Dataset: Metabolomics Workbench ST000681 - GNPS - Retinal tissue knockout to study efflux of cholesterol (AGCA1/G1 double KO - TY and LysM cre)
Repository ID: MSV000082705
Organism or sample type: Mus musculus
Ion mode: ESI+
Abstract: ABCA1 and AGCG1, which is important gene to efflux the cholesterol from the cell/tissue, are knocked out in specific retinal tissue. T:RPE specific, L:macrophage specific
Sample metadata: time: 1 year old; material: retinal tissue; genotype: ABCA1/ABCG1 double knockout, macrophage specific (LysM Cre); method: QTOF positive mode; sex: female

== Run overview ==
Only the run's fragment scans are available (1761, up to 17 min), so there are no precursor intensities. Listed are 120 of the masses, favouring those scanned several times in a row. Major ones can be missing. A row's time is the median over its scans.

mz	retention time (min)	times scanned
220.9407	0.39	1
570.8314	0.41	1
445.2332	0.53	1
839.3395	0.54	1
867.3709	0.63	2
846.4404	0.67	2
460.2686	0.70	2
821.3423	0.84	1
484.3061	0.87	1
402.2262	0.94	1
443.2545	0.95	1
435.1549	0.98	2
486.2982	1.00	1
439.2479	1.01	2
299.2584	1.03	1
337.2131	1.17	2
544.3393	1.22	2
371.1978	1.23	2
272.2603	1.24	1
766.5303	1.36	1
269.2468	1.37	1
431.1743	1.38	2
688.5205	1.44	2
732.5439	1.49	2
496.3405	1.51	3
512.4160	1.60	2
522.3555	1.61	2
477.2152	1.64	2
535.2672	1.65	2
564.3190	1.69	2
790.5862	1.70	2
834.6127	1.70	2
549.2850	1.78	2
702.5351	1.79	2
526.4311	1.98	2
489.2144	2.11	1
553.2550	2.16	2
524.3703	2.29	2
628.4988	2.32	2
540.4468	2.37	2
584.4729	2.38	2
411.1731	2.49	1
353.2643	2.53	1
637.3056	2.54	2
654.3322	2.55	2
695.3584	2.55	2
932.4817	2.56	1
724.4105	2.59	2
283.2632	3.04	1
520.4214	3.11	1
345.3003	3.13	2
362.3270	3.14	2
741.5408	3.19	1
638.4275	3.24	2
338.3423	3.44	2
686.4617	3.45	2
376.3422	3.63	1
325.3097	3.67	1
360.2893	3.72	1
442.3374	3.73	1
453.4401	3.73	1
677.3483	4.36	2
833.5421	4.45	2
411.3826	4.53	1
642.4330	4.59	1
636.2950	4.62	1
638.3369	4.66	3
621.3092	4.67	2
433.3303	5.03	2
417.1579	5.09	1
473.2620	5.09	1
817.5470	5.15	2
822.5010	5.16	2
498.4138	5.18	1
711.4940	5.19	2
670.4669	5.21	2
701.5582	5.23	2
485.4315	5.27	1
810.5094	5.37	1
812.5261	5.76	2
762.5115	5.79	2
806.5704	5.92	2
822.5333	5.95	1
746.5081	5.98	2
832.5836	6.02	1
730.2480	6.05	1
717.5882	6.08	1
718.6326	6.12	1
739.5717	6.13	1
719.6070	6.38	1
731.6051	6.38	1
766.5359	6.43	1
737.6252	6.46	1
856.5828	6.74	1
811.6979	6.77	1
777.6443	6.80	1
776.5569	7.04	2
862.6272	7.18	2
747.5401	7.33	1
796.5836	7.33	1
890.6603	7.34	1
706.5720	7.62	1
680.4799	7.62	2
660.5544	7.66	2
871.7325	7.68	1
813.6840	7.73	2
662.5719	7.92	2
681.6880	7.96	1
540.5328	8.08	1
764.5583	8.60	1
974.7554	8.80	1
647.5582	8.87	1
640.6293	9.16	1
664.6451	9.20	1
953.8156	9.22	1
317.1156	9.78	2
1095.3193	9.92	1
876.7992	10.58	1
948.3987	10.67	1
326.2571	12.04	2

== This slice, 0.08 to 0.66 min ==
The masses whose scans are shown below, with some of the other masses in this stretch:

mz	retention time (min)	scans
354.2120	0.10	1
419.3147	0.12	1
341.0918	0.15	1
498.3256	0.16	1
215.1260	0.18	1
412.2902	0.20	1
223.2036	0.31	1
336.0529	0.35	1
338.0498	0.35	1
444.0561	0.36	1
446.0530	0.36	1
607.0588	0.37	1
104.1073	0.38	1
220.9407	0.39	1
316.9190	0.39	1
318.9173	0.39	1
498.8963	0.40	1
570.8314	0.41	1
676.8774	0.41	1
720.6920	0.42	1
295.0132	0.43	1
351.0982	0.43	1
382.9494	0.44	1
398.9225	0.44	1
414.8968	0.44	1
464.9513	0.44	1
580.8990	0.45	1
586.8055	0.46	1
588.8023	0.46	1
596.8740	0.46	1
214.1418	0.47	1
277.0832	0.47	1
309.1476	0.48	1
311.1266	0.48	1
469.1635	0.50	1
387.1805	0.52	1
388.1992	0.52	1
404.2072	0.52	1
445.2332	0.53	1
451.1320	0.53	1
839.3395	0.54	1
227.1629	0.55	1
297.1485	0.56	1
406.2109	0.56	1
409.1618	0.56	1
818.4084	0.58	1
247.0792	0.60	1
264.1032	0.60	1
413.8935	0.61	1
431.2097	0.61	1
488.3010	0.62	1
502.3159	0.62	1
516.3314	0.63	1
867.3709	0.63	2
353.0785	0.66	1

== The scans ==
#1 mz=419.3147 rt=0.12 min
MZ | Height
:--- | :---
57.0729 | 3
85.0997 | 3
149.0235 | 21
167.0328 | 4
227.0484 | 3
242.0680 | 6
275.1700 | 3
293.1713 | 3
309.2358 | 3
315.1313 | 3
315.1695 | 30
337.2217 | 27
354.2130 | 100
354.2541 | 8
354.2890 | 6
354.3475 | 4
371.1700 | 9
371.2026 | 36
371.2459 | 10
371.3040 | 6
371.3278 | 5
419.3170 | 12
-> Ion formula probably C26H43O4+. This spectrum alone may not be enough to confirm it. Some main peaks are unassigned, so the spectrum may be mixed.

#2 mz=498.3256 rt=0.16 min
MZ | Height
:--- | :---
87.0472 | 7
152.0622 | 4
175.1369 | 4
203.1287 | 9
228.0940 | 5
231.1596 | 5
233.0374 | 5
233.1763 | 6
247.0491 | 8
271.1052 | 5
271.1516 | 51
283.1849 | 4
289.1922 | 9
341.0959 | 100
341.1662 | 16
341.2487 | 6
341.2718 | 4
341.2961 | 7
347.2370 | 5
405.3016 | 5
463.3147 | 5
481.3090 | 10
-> Ion formula probably C27H48NO5S+. This spectrum alone may not be enough to confirm it.

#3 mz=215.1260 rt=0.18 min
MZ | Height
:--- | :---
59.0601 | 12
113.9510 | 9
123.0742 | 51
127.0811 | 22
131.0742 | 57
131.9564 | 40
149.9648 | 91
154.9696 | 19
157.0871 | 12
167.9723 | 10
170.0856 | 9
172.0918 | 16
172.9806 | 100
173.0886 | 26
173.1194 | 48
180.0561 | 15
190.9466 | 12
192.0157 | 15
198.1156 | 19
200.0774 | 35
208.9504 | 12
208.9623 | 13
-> Small ions: 157.0871 C8H13O3+, 59.0601 C2H7N2+.

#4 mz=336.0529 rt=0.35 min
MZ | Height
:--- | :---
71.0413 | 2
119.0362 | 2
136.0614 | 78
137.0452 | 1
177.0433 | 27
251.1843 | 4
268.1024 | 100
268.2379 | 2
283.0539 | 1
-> Ion formula probably C11H15KN5O3S+.
Annotated peaks: 136.0614: C5H6N5+

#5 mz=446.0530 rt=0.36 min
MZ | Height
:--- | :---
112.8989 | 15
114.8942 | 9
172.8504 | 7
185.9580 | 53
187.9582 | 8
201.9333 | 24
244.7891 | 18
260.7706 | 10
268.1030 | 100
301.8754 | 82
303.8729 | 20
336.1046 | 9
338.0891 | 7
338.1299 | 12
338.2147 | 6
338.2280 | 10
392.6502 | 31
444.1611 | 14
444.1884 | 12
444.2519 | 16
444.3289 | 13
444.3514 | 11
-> [M+H]+ of C20H20BrN3O2S; best candidate, uncertain: O=S(=O)(NCCNCC=Cc1ccc(Br)cc1)c1cccc2cnccc12.

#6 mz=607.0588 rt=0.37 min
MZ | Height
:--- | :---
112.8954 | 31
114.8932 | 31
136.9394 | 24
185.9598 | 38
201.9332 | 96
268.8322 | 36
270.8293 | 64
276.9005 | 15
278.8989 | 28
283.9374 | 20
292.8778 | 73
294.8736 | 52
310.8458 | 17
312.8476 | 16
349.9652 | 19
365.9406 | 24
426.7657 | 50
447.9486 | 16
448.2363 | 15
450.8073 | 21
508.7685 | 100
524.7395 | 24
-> Likely inorganic or metal-containing ion.

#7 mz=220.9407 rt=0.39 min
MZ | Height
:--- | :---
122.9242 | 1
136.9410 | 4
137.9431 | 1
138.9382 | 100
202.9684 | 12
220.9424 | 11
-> Likely inorganic or metal-containing ion.

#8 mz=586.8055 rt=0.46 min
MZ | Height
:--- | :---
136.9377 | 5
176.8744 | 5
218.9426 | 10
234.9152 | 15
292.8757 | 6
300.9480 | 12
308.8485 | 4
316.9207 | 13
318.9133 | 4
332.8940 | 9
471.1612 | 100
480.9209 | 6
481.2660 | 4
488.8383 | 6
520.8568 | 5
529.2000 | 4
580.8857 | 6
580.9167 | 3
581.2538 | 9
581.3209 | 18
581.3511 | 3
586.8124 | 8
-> Likely inorganic or metal-containing ion. This scan alone may not settle the call.

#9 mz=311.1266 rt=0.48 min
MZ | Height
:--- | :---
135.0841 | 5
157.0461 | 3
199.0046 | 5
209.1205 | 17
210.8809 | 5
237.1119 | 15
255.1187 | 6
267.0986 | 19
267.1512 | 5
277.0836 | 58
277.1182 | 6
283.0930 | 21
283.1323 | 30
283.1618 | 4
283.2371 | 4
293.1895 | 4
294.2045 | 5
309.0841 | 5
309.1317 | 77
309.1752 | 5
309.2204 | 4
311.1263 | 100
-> Ion formula probably C19H19O4+. This spectrum alone may not be enough to confirm it.

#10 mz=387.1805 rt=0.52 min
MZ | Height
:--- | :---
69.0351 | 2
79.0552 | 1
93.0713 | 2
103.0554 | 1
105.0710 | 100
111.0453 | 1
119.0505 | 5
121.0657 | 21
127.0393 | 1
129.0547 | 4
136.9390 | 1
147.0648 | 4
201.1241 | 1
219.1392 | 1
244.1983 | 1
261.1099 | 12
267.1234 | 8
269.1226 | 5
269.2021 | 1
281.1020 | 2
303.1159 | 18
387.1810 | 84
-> C22H27O6+; most likely C22H26O6 as [M+H]+. No structure assigned.
Annotated peaks: 105.0710: C8H9+; 121.0657: C8H9O+; 147.0648: C6H11O4+; 267.1234: C14H19O5+; 387.1810: C22H27O6+ precursor
Chance of each structure for C22H26O6 [M+H]+: 51% Cc1ccc(C2OC3COC(c4ccc(C)cc4)OC3C(C(O)CO)O2)cc1; 5% Cc1ccc(C2OCC(C3OC(c4ccc(C)cc4)OC3C(O)CO)O2)cc1; 4% Cc1ccc(C2OCC(C(O)C(O)C3COC(c4ccc(C)cc4)O3)O2)cc1; 40% something else

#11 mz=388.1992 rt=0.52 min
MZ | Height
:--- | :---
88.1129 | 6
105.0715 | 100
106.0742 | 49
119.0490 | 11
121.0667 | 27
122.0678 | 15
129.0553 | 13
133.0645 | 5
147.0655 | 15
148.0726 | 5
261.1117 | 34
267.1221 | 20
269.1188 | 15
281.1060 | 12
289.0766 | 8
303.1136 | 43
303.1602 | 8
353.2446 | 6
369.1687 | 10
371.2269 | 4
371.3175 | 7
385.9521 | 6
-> Small ions: 129.0553 C6H9O3+, 88.1129 C5H14N+.

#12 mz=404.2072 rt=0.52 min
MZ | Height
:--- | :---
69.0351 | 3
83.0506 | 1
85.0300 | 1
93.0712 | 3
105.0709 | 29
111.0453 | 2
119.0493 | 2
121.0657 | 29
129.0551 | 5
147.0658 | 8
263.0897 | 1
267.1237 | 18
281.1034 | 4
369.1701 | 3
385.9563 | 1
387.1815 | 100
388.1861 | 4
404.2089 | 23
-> Elutes with scan 10, and together they fit one molecule, C22H26O6, as [M+H]+ there and [M+NH4]+ here. So this ion is probably C22H30NO6+.
Annotated peaks: 105.0709: C8H9+; 121.0657: C8H9O+; 129.0551: C6H9O3+; 147.0658: C6H11O4+; 267.1237: C14H19O5+; 387.1815: C22H27O6+; 404.2089: C22H30NO6+ precursor
Chance of each structure for C22H26O6 [M+NH4]+: 47% Cc1ccc(C2OC3COC(c4ccc(C)cc4)OC3C(C(O)CO)O2)cc1; 6% Cc1cccc(C2OC3COC(c4cccc(C)c4)OC3C(C(O)CO)O2)c1; 5% Cc1ccccc1C1OC2COC(c3ccccc3C)OC2C(C(O)CO)O1; 4% Cc1ccc(C2OCC(C3OC(c4ccc(C)cc4)OC3C(O)CO)O2)cc1; 38% something else

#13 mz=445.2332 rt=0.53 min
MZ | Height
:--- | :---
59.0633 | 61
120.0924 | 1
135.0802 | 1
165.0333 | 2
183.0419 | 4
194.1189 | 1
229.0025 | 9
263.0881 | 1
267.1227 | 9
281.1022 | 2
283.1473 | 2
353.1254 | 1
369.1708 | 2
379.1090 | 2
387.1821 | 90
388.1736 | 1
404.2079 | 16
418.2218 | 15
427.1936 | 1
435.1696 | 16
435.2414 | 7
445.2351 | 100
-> Composition C24H33N2O6+; not identified further. Another ion of the same compound would help confirm this.
Annotated peaks: 267.1227: C14H19O5+; 387.1821: C22H27O6+; 404.2079: C22H30NO6+; 418.2218: C23H32NO6+; 445.2351: C24H33N2O6+ precursor

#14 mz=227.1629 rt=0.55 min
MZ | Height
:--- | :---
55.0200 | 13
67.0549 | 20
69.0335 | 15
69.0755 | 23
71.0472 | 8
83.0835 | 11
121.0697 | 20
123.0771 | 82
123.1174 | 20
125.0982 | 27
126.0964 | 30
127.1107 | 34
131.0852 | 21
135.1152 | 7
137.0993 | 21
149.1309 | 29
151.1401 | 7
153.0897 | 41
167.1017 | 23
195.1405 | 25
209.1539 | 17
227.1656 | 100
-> Losses from the precursor: H2O to 209.1539. Small ions: 123.1174 C9H15+, 67.0549 C5H7+.

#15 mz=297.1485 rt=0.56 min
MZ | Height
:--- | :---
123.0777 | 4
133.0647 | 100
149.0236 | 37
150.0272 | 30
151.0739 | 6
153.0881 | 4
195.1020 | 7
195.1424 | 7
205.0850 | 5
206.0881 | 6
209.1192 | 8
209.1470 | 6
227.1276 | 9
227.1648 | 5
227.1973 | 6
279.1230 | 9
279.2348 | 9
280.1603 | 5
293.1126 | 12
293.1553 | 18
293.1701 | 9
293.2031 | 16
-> C19H21O3+; most likely C19H20O3 as [M+H]+. No structure assigned.
Annotated peaks: 133.0647: C9H9O+; 149.0236: C8H5O3+; 195.1020: C11H15O3+; 205.0850: C12H13O3+

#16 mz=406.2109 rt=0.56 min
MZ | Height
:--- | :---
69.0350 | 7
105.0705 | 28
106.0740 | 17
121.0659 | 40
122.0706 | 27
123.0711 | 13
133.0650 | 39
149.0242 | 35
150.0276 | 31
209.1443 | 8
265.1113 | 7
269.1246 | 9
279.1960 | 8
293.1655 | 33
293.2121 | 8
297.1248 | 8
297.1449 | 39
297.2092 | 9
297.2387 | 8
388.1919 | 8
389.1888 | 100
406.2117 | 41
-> Small ions: 121.0659 C8H9O+, 105.0705 C8H9+.

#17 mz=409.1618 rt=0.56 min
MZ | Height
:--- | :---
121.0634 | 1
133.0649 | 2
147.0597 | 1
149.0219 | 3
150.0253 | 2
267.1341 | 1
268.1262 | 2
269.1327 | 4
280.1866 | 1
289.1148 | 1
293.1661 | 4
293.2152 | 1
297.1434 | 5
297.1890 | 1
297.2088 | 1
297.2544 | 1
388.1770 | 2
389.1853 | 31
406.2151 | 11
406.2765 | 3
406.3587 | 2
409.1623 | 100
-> Appears at about the same time as scan 10, and together they fit one molecule, C22H26O6, as [M+H]+ there and [M+Na]+ here. So this ion is probably C22H26NaO6+.

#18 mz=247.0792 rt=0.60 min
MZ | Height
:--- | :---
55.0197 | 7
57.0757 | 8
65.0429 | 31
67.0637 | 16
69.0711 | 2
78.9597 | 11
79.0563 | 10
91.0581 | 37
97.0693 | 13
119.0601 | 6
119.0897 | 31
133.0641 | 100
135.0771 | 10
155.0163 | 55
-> Tentative formulas, best first: C14H15O2S+, score 0.71. Under C14H15O2S+: assigned product ions: 155.0163 C7H7O2S+, 133.0641 C9H9O+.

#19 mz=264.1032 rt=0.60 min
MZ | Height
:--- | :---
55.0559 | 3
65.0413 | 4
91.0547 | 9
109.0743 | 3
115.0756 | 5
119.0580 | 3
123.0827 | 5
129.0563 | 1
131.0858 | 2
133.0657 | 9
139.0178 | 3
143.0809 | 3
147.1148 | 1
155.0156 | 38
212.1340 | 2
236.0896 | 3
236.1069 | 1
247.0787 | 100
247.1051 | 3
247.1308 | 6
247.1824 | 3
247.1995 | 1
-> Composition C14H18NO2S+; not identified further.
Annotated peaks: 91.0547: C7H7+; 115.0756: C6H11O2+; 133.0657: C9H9O+; 155.0156: C7H7O2S+; 247.0787: C14H15O2S+

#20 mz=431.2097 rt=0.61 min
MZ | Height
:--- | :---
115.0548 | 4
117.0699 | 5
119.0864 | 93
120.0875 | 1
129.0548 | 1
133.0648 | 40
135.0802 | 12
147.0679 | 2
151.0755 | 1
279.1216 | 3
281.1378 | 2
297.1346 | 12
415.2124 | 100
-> Small ions: 119.0864 C9H11+, 117.0699 C9H9+.

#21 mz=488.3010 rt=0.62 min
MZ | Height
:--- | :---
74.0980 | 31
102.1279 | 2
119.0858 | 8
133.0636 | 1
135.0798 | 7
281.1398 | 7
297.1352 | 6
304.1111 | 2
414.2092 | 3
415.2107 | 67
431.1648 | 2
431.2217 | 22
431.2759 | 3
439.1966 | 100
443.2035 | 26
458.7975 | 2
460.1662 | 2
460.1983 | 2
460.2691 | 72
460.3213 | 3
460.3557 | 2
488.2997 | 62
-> Losses from the precursor: C2H4 to 460.2691. Small ions: 119.0858 C9H11+.

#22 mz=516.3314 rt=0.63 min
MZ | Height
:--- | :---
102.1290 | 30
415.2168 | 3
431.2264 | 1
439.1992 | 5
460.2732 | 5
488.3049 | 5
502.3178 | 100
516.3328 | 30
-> Tentative formulas, best first: C30H46NO6+, score 0.28; C27H50NO6S+, score 0.12.

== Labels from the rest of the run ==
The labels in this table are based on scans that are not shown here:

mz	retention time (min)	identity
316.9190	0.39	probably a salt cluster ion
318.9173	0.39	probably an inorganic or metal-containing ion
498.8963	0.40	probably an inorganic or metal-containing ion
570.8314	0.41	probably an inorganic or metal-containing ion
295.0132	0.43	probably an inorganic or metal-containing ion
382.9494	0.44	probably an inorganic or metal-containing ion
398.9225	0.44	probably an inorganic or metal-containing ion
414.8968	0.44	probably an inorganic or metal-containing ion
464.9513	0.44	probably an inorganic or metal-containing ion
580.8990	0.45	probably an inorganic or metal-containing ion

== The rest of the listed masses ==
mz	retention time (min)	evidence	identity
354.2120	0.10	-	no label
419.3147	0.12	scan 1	tentatively C26H43O4+ (the spectrum may be mixed)
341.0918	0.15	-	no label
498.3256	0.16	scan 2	tentatively C27H48NO5S+
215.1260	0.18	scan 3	no label
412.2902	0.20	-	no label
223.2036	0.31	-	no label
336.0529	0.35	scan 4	tentatively C11H15KN5O3S+
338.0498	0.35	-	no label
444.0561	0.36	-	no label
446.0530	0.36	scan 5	tentatively O=S(=O)(NCCNCC=Cc1ccc(Br)cc1)c1cccc2cnccc12, C20H20BrN3O2S [M+H]+
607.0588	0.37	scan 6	probably an inorganic or metal-containing ion
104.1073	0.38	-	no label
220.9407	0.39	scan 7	probably an inorganic or metal-containing ion
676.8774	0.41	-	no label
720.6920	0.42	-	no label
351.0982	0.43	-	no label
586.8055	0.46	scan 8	probably an inorganic or metal-containing ion
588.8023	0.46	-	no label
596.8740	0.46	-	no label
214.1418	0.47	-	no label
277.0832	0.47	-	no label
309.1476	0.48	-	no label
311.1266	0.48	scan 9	tentatively C19H19O4+
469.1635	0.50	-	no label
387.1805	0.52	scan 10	probably C22H26O6 [M+H]+
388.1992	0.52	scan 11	no label
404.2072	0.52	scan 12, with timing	probably [M+NH4]+ of the molecule that gives 387.1805 (C22H26O6)
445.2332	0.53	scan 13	probably C24H33N2O6+
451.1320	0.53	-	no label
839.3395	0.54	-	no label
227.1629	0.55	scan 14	no label
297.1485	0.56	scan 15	probably C19H20O3 [M+H]+
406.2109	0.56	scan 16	no label
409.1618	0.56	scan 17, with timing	probably [M+Na]+ of the molecule that gives 387.1805 (C22H26O6)
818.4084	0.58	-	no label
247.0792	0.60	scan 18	no label
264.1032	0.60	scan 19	C14H18NO2S+
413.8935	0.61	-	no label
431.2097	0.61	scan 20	no label
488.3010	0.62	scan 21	no label
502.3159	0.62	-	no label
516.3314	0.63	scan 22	no label
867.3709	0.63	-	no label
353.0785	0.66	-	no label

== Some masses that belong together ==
- At 0.52 min, 3 masses probably come from one molecule, C22H26O6: 387.1805 [M+H]+, 409.1618 [M+Na]+ and 404.2072 [M+NH4]+.